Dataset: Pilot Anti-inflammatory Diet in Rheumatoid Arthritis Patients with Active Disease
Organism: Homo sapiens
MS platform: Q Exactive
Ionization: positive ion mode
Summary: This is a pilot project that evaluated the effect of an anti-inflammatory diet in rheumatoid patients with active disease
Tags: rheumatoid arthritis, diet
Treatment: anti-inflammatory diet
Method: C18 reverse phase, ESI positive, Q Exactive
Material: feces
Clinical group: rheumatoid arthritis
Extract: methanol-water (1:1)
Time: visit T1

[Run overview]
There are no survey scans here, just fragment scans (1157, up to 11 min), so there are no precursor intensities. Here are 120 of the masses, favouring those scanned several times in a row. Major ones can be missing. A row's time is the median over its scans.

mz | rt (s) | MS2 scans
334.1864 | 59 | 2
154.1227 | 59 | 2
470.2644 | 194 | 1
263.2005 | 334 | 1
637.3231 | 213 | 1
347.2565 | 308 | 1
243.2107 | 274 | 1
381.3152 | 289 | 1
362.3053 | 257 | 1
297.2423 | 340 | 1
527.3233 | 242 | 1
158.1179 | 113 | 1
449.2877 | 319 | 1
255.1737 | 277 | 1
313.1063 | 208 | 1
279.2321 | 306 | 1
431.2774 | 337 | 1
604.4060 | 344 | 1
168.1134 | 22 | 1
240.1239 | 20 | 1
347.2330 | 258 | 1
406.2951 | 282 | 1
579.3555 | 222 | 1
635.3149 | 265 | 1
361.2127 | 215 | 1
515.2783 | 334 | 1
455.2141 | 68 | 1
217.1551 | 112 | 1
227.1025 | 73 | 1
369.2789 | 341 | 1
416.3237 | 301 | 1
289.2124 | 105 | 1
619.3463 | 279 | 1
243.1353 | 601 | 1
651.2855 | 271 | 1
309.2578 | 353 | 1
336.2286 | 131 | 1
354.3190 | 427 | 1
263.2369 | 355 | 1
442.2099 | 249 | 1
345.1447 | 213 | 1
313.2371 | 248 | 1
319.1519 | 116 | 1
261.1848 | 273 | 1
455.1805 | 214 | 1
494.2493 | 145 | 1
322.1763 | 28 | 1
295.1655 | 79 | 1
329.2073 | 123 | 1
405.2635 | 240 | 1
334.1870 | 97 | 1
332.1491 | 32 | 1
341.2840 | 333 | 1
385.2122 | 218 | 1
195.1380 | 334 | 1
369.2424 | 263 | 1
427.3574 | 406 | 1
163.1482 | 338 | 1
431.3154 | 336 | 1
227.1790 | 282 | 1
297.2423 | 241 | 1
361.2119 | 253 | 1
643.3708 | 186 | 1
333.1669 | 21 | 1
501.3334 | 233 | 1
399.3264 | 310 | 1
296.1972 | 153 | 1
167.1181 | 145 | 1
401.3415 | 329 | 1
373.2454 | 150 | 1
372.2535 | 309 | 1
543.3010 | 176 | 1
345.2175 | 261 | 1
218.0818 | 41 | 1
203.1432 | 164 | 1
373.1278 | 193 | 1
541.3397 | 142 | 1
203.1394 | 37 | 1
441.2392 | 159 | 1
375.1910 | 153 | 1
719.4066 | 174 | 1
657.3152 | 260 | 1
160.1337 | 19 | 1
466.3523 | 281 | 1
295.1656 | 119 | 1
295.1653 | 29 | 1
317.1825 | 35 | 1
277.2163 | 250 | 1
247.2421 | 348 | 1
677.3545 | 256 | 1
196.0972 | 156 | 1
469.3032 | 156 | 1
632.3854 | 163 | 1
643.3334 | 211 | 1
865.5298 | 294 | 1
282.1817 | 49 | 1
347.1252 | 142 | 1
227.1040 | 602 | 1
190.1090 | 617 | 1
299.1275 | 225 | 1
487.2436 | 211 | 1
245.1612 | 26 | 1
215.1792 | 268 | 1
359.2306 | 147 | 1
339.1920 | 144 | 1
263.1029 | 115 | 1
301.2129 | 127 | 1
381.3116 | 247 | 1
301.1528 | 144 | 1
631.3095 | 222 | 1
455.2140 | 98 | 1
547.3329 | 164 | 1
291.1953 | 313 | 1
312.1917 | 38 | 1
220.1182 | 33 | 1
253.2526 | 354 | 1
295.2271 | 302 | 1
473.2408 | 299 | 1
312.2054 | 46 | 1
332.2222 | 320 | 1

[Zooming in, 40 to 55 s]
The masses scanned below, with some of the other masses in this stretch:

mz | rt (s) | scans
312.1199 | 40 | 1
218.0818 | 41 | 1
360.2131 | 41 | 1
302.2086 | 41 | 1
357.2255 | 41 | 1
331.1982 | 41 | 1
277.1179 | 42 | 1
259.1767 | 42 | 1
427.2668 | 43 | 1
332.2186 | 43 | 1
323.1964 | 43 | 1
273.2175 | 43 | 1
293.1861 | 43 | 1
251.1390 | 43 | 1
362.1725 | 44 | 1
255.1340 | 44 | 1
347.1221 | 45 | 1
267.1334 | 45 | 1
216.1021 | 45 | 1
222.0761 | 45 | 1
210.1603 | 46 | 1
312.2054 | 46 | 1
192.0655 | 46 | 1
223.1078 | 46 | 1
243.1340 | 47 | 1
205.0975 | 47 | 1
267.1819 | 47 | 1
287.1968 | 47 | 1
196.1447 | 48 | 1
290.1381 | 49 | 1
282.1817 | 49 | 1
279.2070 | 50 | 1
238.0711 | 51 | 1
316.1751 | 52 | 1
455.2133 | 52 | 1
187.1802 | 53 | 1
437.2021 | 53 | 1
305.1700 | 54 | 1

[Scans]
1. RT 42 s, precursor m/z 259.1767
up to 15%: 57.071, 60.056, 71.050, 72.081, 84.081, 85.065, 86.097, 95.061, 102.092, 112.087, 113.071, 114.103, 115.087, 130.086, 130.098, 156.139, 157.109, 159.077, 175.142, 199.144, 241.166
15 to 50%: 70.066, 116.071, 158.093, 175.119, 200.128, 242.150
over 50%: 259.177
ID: Putatively Arg-C5:0 (C11H22N4O3, [M+H]+): CCCCC(=O)NC(CCCNC(=N)N)C(=O)O.
Fragment ions: 259.177 precursor; 242.150 C11H20N3O3+ loss of NH3; 241.166 C11H21N4O2+ loss of H2O; 200.128 C10H18NO3+ (*CCCC(NC(=O)CCCC)C(=O)O); 199.144 C10H19N2O2+ loss of CH4N2O; 175.119 C6H15N4O2+ (*NC(CCCNC(=N)N)C(=O)O); 159.077 C6H11N2O3+; 158.093 C6H12N3O2+ (*C(CCCNC(=N)N)C(=O)O); 157.109 C6H13N4O+; 156.139 C9H18NO+; 130.098 C5H12N3O+; 116.071 C5H10NO2+; 115.087 C5H11N2O+; 114.103 C5H12N3+; 113.071 C5H9N2O+; 112.087 C5H10N3+; 102.092 C5H12NO+ (*NC(=O)CCCC); 86.097 C5H12N+; 85.065 C5H9O+ (*C(=O)CCCC); 72.081 C4H10N+; 71.050 C4H7O+; 70.066 C4H8N+; 57.071 C4H9+ (*CCCC)

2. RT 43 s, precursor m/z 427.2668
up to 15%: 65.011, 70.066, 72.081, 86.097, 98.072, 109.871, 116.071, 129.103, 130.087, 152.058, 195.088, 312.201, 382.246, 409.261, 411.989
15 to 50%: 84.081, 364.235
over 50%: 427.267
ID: Mass differences fit CH3NO to 382.246. Fragments with one fitting formula: 130.087 C6H12NO2+, 129.103 C6H13N2O+, 116.071 C5H10NO2+, 86.097 C5H12N+, 84.081 C5H10N+, 72.081 C4H10N+, 70.066 C4H8N+. Often a marker: 86.097 (leucine or isoleucine immonium), 84.081 (lysine or pipecolate immonium), 70.066 (proline immonium); isomers are possible.

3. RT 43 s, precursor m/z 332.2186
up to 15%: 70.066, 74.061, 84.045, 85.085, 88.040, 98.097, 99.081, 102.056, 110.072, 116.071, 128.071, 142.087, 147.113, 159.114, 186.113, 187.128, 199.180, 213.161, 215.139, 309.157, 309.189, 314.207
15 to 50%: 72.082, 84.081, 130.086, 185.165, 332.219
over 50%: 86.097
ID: C15H30N3O5+; most likely C15H29N3O5 as [M+H]+. No structure assigned.
Fragment ions: 332.219 precursor; 314.207 C15H28N3O4+ loss of H2O; 215.139 C10H19N2O3+; 213.161 C11H21N2O2+; 199.180 C11H23N2O+; 186.113 C9H16NO3+; 185.165 C10H21N2O+; 159.114 C7H15N2O2+; 147.113 C6H15N2O2+; 142.087 C7H12NO2+; 130.086 C6H12NO2+; 128.071 C6H10NO2+; 116.071 C5H10NO2+; 110.072 C5H8N3+; 98.097 C6H12N+; 88.040 C3H6NO2+; 86.097 C5H12N+; 84.081 C5H10N+; 84.045 C4H6NO+; 72.082 C4H10N+; 70.066 C4H8N+

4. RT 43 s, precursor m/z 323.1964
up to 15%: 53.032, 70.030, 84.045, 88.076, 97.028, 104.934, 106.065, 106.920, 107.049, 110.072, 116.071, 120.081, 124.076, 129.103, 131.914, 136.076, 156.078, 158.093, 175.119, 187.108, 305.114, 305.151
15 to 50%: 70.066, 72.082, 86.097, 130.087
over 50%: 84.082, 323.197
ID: Ranked ion formulas (unconfirmed): C17H27N2O4+ 0.60. Under C17H27N2O4+: assigned product ions: 187.108 C8H15N2O3+, 136.076 C8H10NO+, 130.087 C6H12NO2+, 129.103 C6H13N2O+, 124.076 C7H10NO+, 120.081 C8H10N+, 116.071 C5H10NO2+, 107.049 C7H7O+, 106.065 C7H8N+, 97.028 C5H5O2+, 88.076 C4H10NO+, 86.097 C5H12N+, 84.082 C5H10N+, 84.045 C4H6NO+, 72.082 C4H10N+, 70.066 C4H8N+, 70.030 C3H4NO+.

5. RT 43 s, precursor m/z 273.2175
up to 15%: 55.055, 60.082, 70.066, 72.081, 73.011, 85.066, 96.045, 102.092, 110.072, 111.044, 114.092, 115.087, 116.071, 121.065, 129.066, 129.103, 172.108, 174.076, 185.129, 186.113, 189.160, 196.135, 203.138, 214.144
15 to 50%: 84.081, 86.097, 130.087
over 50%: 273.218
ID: Ion formula C14H29N2O3+; adduct and structure open. Class: Carboxylic acids and derivatives.
Fragment ions: 273.218 precursor; 214.144 C11H20NO3+ loss of C3H9N; 189.160 C9H21N2O2+ loss of C5H8O; 186.113 C9H16NO3+ loss of C5H13N; 185.129 C9H17N2O2+ loss of C5H12O; 130.087 C6H12NO2+; 129.103 C6H13N2O+; 129.066 C5H9N2O2+; 121.065 C8H9O+; 116.071 C5H10NO2+; 115.087 C5H11N2O+; 114.092 C6H12NO+; 111.044 C6H7O2+; 102.092 C5H12NO+; 86.097 C5H12N+; 85.066 C5H9O+; 84.081 C5H10N+; 72.081 C4H10N+; 70.066 C4H8N+; 60.082 C3H10N+; 55.055 C4H7+

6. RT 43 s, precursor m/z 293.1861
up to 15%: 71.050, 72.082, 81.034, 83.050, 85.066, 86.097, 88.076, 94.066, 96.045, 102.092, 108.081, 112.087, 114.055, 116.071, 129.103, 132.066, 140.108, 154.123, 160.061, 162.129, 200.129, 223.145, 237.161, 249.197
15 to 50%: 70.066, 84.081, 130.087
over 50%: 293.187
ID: Ion formula C16H25N2O3+; adduct and structure open.
Fragment ions: 293.187 precursor; 249.197 C15H25N2O+ loss of CO2; 237.161 C13H21N2O2+ loss of C3H4O; 223.145 C12H19N2O2+ loss of C4H6O; 200.129 C10H18NO3+ loss of C6H7N; 162.129 C11H16N+; 154.123 C9H16NO+; 140.108 C8H14NO+; 132.066 C5H10NO3+; 130.087 C6H12NO2+; 129.103 C6H13N2O+; 116.071 C5H10NO2+; 114.055 C5H8NO2+; 108.081 C7H10N+; 102.092 C5H12NO+; 96.045 C5H6NO+; 94.066 C6H8N+; 88.076 C4H10NO+; 86.097 C5H12N+; 85.066 C5H9O+; 84.081 C5H10N+; 83.050 C5H7O+; 81.034 C5H5O+; 72.082 C4H10N+; 71.050 C4H7O+; 70.066 C4H8N+

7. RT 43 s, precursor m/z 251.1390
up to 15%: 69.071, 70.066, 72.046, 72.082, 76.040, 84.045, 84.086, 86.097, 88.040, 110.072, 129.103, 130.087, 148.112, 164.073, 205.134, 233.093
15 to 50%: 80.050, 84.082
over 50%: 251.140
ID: Ion formula C13H19N2O3+; adduct and structure open.
Fragment ions: 251.140 precursor; 205.134 C12H17N2O+ loss of CH2O2; 148.112 C10H14N+; 130.087 C6H12NO2+; 129.103 C6H13N2O+; 88.040 C3H6NO2+; 86.097 C5H12N+; 84.082 C5H10N+; 84.045 C4H6NO+; 80.050 C5H6N+; 76.040 C2H6NO2+; 72.082 C4H10N+; 70.066 C4H8N+; 69.071 C5H9+
Structure candidates for C13H19N2O3 [M]+, most likely first: O=C(O)CNC(=O)CCCCC[n+]1ccccc1 (in silico), p=17%; something else, p=83%

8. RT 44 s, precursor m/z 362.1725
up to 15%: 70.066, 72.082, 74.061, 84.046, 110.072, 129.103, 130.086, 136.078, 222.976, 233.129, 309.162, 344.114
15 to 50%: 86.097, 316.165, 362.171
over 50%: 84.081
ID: Ranked ion formulas (unconfirmed): C18H24N3O5+ 0.17. Fragments with one fitting formula: 129.103 C6H13N2O+, 110.072 C5H8N3+, 84.081 C5H10N+, 74.061 C3H8NO+, 72.082 C4H10N+. Often a marker: 84.081 (lysine or pipecolate immonium); isomers are possible.

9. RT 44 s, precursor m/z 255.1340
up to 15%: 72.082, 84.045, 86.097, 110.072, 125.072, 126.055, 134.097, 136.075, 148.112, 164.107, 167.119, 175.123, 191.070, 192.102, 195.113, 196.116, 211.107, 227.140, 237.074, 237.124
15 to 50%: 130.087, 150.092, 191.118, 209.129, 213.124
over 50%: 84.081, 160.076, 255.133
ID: C12H19N2O4+; most likely C12H18N2O4 as [M+H]+. No structure assigned. A better scan would help confirm this.
Fragment ions: 255.133 precursor; 237.124 C12H17N2O3+ loss of H2O; 227.140 C11H19N2O3+ loss of CO; 213.124 C10H17N2O3+ loss of C2H2O; 209.129 C11H17N2O2+ loss of CH2O2; 195.113 C10H15N2O2+ loss of C2H4O2; 192.102 C11H14NO2+ loss of CH5NO2; 191.118 C11H15N2O+ loss of CH2O2 + H2O; 191.070 C11H11O3+; 175.123 C11H15N2+ loss of CH4O4; 167.119 C9H15N2O+ loss of C3H4O3; 164.107 C10H14NO+ loss of C2H5NO3; 160.076 C10H10NO+; 150.092 C9H12NO+; 148.112 C10H14N+; 136.075 C8H10NO+; 134.097 C9H12N+; 130.087 C6H12NO2+; 126.055 C6H8NO2+; 125.072 C6H9N2O+; 86.097 C5H12N+; 84.081 C5H10N+; 84.045 C4H6NO+; 72.082 C4H10N+
Structure candidates for C12H18N2O4 [M+H]+, most likely first: pyrraline, NC(CCCCn1c(C=O)ccc1CO)C(=O)O, p=16%; something else, p=84%

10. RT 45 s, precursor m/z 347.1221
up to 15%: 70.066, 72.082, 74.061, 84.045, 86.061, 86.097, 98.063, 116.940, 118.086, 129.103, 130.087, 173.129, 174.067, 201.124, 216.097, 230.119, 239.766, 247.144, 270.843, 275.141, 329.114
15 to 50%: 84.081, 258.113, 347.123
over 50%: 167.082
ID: C17H19N2O6+; most likely C17H18N2O6 as [M+H]+. No structure assigned.
Fragment ions: 347.123 precursor; 329.114 C17H17N2O5+ loss of H2O; 258.113 C15H16NO3+ loss of C2H3NO3; 247.144 C14H19N2O2+ loss of C3O4; 167.082 C8H11N2O2+; 130.087 C6H12NO2+; 129.103 C6H13N2O+; 86.097 C5H12N+; 86.061 C4H8NO+; 84.081 C5H10N+; 84.045 C4H6NO+; 74.061 C3H8NO+; 72.082 C4H10N+; 70.066 C4H8N+

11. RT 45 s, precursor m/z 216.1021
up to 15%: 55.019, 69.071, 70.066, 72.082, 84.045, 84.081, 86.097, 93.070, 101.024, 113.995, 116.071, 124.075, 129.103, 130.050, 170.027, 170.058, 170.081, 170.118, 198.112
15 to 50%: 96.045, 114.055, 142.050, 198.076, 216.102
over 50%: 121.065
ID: Ion formula C13H14NO2+; adduct and structure open. A better scan would help confirm this.
Fragment ions: 216.102 precursor; 121.065 C8H9O+ loss of C5H5NO; 114.055 C5H8NO2+; 96.045 C5H6NO+; 93.070 C7H9+; 84.081 C5H10N+; 84.045 C4H6NO+; 70.066 C4H8N+

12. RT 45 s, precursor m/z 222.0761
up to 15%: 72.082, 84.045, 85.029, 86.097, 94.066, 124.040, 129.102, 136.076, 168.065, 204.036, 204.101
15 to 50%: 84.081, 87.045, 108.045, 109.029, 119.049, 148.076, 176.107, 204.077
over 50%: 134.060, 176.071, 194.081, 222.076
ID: Ion formula C11H12NO4+; adduct and structure open.
Fragment ions: 222.076 precursor; 194.081 C10H12NO3+ loss of CO; 176.071 C10H10NO2+ loss of CH2O2; 168.065 C8H10NO3+ loss of C3H2O; 148.076 C9H10NO+ loss of C2H2O3; 136.076 C8H10NO+ loss of C3H2O3; 134.060 C8H8NO+ loss of C3H4O3; 124.040 C6H6NO2+ loss of C5H6O2; 119.049 C8H7O+; 109.029 C6H5O2+; 108.045 C6H6NO+; 94.066 C6H8N+; 87.045 C4H7O2+; 85.029 C4H5O2+; 84.045 C4H6NO+

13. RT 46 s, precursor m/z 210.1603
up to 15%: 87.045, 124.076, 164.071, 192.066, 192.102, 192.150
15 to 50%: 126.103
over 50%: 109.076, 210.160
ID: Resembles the [M+H]+ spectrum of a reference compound (CCCCC(=O)NCCc1c[nH]cn1, m/z 196.1444); the precursor differs by +CH2. So [M+H]+ of C11H19N3O. Suggests one more CH2 (methylated form or homolog). The scaffold is a hypothesis.
Fragment ions: 210.160 precursor; 192.150 C11H18N3+ loss of H2O; 126.103 C6H12N3+ loss of C5H8O; 124.076 C7H10NO+ loss of C4H10N2; 109.076 C6H9N2+

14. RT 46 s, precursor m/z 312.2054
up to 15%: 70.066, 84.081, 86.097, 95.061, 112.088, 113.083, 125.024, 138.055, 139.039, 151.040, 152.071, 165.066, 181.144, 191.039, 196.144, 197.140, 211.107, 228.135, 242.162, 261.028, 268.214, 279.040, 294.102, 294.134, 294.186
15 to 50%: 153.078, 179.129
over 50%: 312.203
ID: Fragments with one fitting formula: 95.061 C5H7N2+, 86.097 C5H12N+, 84.081 C5H10N+, 70.066 C4H8N+. Often a marker: 86.097 (leucine or isoleucine immonium), 84.081 (lysine or pipecolate immonium), 70.066 (proline immonium); isomers are possible.

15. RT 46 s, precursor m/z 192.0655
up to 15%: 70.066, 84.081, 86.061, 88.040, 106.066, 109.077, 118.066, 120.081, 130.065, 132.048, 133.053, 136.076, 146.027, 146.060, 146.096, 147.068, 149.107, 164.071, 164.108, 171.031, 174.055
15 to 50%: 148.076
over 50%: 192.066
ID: C10H10NO3+; most likely C10H9NO3 as [M+H]+. No structure assigned.
Fragment ions: 192.066 precursor; 174.055 C10H8NO2+ loss of H2O; 164.071 C9H10NO2+ loss of CO; 148.076 C9H10NO+ loss of CO2; 147.068 C9H9NO+•; 146.060 C9H8NO+ loss of CH2O2; 130.065 C9H8N+ loss of CH2O3; 120.081 C8H10N+ loss of C2O3; 118.066 C8H8N+ loss of C2H2O3

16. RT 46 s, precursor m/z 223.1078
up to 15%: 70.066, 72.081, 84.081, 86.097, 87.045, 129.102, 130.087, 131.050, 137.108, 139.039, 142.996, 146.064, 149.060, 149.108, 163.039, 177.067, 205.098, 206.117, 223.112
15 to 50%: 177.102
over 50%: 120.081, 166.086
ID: Tentative: Glycyl-L-phenylalanine (C11H14N2O3, [M+H]+), NCC(=O)NC(Cc1ccccc1)C(=O)O, or a close isomer. (Carboxylic acids and derivatives).
Fragment ions: 205.098 C11H13N2O2+ loss of H2O; 177.102 C10H13N2O+ loss of CH2O2; 166.086 C9H12NO2+ loss of C2H3NO; 163.039 C9H7O3+ loss of C2H8N2; 149.060 C9H9O2+ loss of C2H6N2O; 131.050 C9H7O+ loss of C2H8N2O2; 120.081 C8H10N+; 87.045 C4H7O2+; 86.097 C5H12N+; 84.081 C5H10N+; 72.081 C4H10N+; 70.066 C4H8N+

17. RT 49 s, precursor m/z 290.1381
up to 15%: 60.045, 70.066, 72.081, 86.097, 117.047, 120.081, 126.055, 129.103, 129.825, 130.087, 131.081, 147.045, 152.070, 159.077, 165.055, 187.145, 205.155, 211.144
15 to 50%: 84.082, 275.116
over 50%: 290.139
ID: Ion formula probably C16H20NO4+. A better scan would help confirm this.
Fragment ions: 290.139 precursor; 275.116 C15H17NO4+•; 165.055 C9H9O3+; 152.070 C8H10NO2+; 147.045 C9H7O2+; 130.087 C6H12NO2+; 126.055 C6H8NO2+; 120.081 C8H10N+; 86.097 C5H12N+; 84.082 C5H10N+; 72.081 C4H10N+; 70.066 C4H8N+; 60.045 C2H6NO+

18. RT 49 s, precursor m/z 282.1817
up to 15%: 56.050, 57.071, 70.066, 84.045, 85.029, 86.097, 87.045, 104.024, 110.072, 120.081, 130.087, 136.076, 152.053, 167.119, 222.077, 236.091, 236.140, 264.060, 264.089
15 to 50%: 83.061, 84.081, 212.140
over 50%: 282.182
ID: Ion formula probably C14H24N3O3+. This ion alone may not settle the call.
Fragment ions: 282.182 precursor; 236.140 C12H18N3O2+ loss of C2H6O; 212.140 C10H18N3O2+ loss of C4H6O; 167.119 C9H15N2O+; 136.076 C8H10NO+; 130.087 C6H12NO2+; 120.081 C8H10N+; 110.072 C5H8N3+; 87.045 C4H7O2+; 86.097 C5H12N+; 85.029 C4H5O2+; 84.081 C5H10N+; 84.045 C4H6NO+; 83.061 C4H7N2+; 70.066 C4H8N+; 56.050 C3H6N+

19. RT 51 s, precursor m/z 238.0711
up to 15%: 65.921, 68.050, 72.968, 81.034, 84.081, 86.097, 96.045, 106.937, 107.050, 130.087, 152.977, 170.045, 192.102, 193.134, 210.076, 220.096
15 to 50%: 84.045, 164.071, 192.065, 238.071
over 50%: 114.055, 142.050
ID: Tentatively O=C(CN1C(=O)CCC1C(=O)O)c1ccco1 (C11H11NO5, [M+H]+). Class: Carboxylic acids and derivatives.
Fragment ions: 238.071 precursor; 192.065 C10H10NO3+ loss of CH2O2; 170.045 C7H8NO4+ loss of C4H4O; 164.071 C9H10NO2+ loss of C2H2O3; 142.050 C6H8NO3+ loss of C5H4O2; 114.055 C5H8NO2+; 107.050 C7H7O+; 84.045 C4H6NO+; 81.034 C5H5O+; 68.050 C4H6N+
Structure candidates for C11H11NO5 [M+H]+, most likely first: O=C(CN1C(=O)CCC1C(=O)O)c1ccco1, p=68%; something else, p=32%

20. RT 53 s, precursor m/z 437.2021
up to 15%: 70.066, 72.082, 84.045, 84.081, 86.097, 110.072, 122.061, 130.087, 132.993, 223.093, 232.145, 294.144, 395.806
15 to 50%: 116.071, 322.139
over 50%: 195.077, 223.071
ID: Ion formula probably C20H29N4O7+.
Fragment ions: 322.139 C15H20N3O5+; 232.145 C13H18N3O+; 223.093 C7H15N2O6+; 223.071 C10H11N2O4+; 195.077 C9H11N2O3+; 130.087 C6H12NO2+; 122.061 C7H8NO+; 116.071 C5H10NO2+; 110.072 C5H8N3+; 86.097 C5H12N+; 84.081 C5H10N+; 72.082 C4H10N+; 70.066 C4H8N+

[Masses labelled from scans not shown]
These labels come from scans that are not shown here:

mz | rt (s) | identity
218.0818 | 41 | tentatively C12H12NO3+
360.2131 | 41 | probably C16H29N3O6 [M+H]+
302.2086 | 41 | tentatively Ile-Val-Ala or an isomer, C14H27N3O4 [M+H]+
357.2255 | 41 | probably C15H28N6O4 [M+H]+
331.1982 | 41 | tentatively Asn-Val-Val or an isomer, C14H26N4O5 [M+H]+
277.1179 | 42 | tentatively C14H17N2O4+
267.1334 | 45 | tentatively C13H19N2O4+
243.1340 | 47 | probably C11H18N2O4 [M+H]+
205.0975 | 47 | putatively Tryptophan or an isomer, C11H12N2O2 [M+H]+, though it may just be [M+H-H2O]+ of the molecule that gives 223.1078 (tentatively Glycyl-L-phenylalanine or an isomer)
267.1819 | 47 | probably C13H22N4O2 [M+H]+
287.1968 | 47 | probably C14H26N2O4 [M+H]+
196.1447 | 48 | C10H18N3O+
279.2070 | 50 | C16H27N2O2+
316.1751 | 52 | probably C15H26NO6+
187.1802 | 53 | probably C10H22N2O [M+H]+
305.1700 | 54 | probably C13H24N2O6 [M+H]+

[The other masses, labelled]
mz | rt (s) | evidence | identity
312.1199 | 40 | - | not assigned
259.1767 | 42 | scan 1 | putatively Arg-C5:0, C11H22N4O3 [M+H]+
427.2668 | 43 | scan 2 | not assigned
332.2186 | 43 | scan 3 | probably C15H29N3O5 [M+H]+
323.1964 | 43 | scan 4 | not assigned
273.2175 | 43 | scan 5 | C14H29N2O3+
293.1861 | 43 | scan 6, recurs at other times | C16H25N2O3+ (perhaps background, or a peak's tail)
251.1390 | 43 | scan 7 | C13H19N2O3+
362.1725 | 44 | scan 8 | not assigned
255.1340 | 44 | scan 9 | probably C12H18N2O4 [M+H]+
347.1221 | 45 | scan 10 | probably C17H18N2O6 [M+H]+
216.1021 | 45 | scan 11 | probably C13H14NO2+
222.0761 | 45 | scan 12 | C11H12NO4+
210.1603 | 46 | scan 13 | probably C11H19N3O [M+H]+
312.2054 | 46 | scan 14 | not assigned
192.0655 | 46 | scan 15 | probably C10H9NO3 [M+H]+
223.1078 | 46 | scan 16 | tentatively Glycyl-L-phenylalanine or an isomer, C11H14N2O3 [M+H]+
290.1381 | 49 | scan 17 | tentatively C16H20NO4+
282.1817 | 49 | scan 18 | tentatively C14H24N3O3+
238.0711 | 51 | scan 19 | tentatively O=C(CN1C(=O)CCC1C(=O)O)c1ccco1, C11H11NO5 [M+H]+
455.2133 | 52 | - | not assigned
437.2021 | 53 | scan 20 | tentatively C20H29N4O7+